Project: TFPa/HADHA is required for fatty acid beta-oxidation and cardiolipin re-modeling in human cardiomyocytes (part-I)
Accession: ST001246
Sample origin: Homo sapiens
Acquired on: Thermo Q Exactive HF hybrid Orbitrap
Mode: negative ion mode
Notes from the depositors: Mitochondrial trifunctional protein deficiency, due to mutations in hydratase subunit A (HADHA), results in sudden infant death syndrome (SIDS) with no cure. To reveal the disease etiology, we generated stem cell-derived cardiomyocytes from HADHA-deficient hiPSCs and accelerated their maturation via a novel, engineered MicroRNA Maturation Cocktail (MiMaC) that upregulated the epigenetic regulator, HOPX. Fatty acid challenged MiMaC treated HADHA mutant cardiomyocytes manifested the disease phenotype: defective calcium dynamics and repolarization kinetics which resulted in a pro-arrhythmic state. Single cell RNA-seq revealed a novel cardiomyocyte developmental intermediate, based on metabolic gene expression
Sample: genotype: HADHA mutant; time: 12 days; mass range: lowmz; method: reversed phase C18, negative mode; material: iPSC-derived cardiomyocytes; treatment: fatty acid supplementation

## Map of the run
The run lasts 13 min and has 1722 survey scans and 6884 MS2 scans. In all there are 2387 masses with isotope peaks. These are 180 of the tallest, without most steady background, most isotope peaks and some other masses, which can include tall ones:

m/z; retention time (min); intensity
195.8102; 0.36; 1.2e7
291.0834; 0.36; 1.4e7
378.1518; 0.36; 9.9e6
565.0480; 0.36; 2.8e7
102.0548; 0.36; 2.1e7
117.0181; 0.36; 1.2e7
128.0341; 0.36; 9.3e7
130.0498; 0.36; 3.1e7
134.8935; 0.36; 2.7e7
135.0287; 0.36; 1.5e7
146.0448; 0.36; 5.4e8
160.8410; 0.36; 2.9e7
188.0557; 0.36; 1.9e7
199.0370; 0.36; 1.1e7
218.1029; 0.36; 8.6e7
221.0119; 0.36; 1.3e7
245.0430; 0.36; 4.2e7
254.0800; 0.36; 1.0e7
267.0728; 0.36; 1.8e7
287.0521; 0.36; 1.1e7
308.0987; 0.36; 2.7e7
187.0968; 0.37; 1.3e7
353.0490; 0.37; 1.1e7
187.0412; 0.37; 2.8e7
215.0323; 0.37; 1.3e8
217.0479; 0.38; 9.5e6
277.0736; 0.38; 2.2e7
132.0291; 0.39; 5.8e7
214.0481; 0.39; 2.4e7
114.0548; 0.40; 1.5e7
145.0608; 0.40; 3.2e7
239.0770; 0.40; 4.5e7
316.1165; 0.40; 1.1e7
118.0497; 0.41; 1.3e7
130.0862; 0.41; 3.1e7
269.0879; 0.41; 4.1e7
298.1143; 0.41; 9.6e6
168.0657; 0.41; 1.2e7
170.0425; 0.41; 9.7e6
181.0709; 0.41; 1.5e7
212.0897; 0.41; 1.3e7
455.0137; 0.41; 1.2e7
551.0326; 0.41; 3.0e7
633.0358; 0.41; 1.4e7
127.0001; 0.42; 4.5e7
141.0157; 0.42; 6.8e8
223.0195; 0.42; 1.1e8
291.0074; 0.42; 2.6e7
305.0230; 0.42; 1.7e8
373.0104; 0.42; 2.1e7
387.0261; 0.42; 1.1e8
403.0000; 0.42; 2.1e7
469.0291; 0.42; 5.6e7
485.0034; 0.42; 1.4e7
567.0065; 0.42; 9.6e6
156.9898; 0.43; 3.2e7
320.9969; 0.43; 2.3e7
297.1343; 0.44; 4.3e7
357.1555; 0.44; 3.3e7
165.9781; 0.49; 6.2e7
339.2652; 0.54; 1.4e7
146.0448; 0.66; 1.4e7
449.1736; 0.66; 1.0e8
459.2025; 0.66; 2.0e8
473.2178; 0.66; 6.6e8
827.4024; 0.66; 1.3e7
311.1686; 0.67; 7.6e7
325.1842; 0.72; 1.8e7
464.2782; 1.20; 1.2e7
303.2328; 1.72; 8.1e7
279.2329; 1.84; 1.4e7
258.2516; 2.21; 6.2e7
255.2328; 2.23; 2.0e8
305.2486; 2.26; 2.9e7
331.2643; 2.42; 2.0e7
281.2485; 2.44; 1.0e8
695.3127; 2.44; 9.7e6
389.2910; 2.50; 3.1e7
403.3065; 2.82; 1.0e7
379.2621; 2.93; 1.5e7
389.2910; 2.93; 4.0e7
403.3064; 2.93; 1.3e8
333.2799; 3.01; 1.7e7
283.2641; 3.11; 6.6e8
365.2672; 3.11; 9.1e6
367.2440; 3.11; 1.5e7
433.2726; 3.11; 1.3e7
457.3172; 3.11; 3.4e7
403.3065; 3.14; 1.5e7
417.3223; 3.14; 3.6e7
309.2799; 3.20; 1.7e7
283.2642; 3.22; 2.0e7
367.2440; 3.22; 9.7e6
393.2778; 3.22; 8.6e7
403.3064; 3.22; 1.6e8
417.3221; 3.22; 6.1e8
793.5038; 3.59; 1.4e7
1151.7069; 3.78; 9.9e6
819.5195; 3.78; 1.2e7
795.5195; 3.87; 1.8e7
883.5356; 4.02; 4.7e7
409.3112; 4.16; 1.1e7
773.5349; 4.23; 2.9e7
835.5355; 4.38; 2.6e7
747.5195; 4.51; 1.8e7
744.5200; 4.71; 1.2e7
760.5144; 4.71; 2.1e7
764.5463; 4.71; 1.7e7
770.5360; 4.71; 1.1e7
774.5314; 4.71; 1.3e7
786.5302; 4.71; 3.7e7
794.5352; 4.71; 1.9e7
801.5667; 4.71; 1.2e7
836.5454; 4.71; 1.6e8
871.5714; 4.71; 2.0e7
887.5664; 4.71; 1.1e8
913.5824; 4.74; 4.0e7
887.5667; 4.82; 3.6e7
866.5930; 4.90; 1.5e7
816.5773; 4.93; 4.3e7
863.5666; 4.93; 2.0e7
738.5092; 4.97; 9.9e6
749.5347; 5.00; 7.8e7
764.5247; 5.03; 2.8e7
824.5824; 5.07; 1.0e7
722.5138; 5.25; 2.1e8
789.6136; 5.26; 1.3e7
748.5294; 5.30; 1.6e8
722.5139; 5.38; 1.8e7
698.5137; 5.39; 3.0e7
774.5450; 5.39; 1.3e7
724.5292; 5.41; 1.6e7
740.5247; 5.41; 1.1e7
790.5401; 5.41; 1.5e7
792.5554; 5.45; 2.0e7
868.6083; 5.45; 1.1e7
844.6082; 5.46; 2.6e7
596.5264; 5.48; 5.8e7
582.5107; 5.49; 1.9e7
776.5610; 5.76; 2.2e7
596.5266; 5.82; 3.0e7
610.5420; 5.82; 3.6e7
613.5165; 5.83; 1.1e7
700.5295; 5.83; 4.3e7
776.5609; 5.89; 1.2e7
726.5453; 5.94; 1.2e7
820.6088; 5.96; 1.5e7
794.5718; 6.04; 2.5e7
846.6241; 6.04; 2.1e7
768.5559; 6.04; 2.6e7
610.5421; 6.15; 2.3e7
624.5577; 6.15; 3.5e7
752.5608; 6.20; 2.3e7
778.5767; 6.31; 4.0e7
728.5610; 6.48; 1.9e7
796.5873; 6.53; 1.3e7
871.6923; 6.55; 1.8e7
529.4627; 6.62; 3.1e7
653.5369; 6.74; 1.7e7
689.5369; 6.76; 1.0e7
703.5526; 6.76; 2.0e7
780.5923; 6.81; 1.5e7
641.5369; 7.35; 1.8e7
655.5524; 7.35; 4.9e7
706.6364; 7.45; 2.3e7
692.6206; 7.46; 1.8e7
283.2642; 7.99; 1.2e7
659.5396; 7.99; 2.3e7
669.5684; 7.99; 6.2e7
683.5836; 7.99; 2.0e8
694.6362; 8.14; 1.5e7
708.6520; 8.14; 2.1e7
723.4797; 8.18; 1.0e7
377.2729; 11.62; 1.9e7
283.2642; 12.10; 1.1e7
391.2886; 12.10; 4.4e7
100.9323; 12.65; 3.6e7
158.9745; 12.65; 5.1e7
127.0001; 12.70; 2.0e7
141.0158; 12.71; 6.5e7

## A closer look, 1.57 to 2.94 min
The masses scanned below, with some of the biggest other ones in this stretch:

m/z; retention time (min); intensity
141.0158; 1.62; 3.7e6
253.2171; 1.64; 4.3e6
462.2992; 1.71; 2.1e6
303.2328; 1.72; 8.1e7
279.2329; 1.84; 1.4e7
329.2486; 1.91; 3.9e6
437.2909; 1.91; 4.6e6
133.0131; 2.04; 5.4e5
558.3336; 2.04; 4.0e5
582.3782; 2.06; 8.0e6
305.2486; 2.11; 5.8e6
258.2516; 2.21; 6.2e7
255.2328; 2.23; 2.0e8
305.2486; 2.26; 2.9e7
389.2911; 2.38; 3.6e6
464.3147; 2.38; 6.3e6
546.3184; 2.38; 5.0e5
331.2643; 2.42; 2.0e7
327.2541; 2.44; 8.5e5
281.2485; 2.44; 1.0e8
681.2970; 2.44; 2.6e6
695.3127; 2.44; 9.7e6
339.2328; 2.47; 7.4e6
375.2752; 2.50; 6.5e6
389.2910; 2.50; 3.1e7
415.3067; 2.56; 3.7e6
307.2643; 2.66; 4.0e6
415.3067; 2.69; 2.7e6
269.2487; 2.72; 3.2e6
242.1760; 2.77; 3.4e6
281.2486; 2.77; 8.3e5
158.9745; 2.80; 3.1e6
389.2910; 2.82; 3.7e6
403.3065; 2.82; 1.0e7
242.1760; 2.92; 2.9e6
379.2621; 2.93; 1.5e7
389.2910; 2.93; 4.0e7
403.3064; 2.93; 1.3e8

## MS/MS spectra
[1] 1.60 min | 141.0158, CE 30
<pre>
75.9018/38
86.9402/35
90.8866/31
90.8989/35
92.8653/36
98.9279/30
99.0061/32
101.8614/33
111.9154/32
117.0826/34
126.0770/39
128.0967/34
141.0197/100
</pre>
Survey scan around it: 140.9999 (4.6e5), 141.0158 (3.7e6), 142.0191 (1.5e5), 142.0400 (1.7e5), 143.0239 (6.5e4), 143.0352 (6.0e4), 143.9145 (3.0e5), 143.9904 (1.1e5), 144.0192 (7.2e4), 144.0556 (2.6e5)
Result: Likely inorganic or metal-containing ion. Estimated probability 0.65.

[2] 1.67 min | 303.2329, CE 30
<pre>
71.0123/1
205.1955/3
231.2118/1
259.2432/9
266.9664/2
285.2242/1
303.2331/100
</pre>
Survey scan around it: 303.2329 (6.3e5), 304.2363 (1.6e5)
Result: Composition C20H31O2-; not identified further. Estimated probability 1.00. Likely class: Fatty Acyls.
Peak assignments:
- 205.1955 C15H25- loss of C5H6O2
- 231.2118 C17H27- loss of C3H4O2
- 259.2432 C19H31- loss of CO2
- 303.2331 C20H31O2- (precursor)

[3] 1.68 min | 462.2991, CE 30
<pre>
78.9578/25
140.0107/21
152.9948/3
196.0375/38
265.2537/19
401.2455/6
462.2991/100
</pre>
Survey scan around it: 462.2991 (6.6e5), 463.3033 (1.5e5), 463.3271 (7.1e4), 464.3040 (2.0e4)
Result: Composition C23H45NO6P-; not identified further. Estimated probability 0.99. Likely class: Glycerophospholipids.
Peak assignments:
- 152.9948 C3H6O5P-
- 196.0375 C5H11NO5P-
- 265.2537 C18H33O- loss of C5H12NO5P
- 401.2455 C21H38O5P- loss of C2H7NO
- 462.2991 C23H45NO6P- (precursor)

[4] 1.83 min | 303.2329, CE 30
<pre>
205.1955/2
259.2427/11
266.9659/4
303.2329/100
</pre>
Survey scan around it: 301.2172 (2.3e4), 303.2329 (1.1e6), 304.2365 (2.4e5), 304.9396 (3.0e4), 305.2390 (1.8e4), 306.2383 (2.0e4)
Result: Composition C20H31O2-; not identified further. Estimated probability 1.00. Likely class: Fatty Acyls. Possibly formed in the source.
Peak assignments:
- 205.1955 C15H25- loss of C5H6O2
- 259.2427 C19H31- loss of CO2
- 303.2329 C20H31O2- (precursor)

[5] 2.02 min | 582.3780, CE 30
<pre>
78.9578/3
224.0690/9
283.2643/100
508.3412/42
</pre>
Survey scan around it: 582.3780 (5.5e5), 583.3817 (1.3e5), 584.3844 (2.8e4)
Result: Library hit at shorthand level: LPC 18:0 | C26H54NO7P | [M+CH3COO]-. Branching and the place of the chain on the backbone are not determined. Class: lysophosphatidylcholine.
Peak assignments:
- 224.0690 C7H15NO5P-
- 283.2643 C18H35O2-
- 508.3412 C25H51NO7P- loss of C3H6O2

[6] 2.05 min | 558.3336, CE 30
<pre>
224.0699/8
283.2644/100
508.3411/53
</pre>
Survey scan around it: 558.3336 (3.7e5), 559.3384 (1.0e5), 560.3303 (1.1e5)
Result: Comes out with scan 5, and together they fit one molecule, C26H54NO7P, as [M+CH3COO]- there and [M+Cl]- here. Likely the lipid LPC 18:0 (C26H54NO7P, [M+Cl]-). Estimated probability 0.86.
Peak assignments:
- 283.2644 C18H35O2-

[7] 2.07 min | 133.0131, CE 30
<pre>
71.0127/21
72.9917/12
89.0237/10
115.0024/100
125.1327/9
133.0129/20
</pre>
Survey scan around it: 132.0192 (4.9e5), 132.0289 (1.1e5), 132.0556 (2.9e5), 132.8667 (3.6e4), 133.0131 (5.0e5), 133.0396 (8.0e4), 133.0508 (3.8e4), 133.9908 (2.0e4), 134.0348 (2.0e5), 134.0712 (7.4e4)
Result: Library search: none. No confident formula. Precursor loses H2O to 115.0024, CO2 to 89.0237, C2H4O2 to 72.9917.

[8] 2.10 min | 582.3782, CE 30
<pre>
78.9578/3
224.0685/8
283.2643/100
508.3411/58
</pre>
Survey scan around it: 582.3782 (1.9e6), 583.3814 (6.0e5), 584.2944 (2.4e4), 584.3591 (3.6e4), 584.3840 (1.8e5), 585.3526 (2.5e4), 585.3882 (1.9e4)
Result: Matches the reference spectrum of LPC 18:0: C26H54NO7P, ion [M+CH3COO]-. Compound class: lysophosphatidylcholine.
Peak assignments:
- 224.0685 C7H15NO5P-
- 283.2643 C18H35O2-
- 508.3411 C25H51NO7P- loss of C3H6O2

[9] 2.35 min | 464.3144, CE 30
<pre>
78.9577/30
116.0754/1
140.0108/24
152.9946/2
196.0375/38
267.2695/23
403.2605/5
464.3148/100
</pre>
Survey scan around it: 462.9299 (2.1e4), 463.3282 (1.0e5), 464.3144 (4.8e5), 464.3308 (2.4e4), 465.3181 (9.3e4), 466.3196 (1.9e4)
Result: Composition C23H47NO6P-; not identified further. Estimated probability 1.00. Likely class: Glycerophospholipids.
Peak assignments:
- 140.0108 C2H7NO4P-
- 196.0375 C5H11NO5P-
- 267.2695 C18H35O- loss of C5H12NO5P
- 464.3148 C23H47NO6P- (precursor)

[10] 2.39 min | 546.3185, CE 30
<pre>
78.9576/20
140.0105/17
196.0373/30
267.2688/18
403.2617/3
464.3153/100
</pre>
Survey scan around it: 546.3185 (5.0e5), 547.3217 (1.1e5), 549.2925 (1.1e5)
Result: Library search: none. Formula candidates: C29H44N3O7- 0.12.

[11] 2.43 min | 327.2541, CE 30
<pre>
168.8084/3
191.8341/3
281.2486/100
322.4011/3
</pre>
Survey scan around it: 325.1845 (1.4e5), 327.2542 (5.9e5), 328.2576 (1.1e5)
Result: Composition C19H35O4-; not identified further. Estimated probability 1.00.
Peak assignments:
- 281.2486 C18H33O2- loss of CH2O2

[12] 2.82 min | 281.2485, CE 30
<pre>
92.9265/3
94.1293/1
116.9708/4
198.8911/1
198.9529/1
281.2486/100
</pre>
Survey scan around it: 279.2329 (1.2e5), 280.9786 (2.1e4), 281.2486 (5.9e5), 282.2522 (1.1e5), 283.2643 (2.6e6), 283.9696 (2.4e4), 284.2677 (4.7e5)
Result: Likely inorganic or metal-containing ion. Estimated probability 0.80.

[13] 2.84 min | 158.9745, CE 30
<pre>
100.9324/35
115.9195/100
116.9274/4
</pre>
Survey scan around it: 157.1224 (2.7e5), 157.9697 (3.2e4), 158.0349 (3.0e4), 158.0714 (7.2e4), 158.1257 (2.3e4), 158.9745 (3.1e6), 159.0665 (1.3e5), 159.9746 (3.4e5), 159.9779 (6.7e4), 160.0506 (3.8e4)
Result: Likely inorganic or metal-containing ion. Estimated probability 0.80.

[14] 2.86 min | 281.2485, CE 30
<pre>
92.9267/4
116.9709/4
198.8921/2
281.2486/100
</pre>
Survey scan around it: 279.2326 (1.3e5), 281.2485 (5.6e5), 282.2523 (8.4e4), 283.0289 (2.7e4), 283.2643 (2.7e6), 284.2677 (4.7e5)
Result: Tentative composition C18H33O2-.

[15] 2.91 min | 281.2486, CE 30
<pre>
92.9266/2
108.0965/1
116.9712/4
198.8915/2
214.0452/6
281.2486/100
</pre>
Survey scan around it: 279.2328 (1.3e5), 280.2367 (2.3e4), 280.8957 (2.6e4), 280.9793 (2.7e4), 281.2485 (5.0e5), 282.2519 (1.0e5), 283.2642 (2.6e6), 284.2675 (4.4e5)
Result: Likely inorganic or metal-containing ion. This scan alone may not settle the call. Estimated probability 0.78.

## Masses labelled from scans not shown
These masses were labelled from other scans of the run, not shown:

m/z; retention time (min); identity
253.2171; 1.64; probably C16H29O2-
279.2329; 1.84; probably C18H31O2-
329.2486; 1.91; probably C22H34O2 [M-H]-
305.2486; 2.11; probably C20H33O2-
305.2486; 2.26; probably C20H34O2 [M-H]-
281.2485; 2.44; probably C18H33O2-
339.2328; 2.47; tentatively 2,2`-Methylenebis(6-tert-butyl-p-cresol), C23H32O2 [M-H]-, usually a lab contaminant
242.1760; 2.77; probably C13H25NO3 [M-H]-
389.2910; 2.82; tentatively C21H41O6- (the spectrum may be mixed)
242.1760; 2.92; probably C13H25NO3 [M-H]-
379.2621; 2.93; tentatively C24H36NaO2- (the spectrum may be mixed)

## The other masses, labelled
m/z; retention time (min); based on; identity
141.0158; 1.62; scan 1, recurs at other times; probably an inorganic or metal-containing ion (perhaps background, or a peak's tail)
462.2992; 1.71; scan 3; C23H45NO6P-
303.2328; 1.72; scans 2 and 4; C20H31O2-
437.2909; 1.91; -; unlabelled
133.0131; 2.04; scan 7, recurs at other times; unlabelled (perhaps background, or a peak's tail)
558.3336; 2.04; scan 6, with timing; probably [M+Cl]- of the molecule that gives 582.3782 (putatively LPC 18:0)
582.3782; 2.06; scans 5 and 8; putatively LPC 18:0, C26H54NO7P [M+CH3COO]-
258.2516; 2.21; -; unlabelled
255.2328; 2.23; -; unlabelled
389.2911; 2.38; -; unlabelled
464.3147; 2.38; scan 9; C23H47NO6P-
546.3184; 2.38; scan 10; unlabelled
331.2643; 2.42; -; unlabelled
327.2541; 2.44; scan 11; C19H35O4-
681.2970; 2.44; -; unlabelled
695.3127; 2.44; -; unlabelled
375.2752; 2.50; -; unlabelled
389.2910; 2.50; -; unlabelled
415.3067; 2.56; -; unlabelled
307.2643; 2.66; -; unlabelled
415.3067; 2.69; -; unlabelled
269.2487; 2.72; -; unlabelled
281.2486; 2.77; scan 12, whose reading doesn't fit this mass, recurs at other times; unlabelled (perhaps background, or a peak's tail)
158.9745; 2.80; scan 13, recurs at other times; probably an inorganic or metal-containing ion (perhaps background, or a peak's tail)
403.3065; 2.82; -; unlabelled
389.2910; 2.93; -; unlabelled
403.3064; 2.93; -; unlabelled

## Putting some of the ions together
- At 2.06 min, 2 masses probably come from one molecule, putatively LPC 18:0 (C26H54NO7P): 582.3782 [M+CH3COO]- and 558.3336 [M+Cl]-.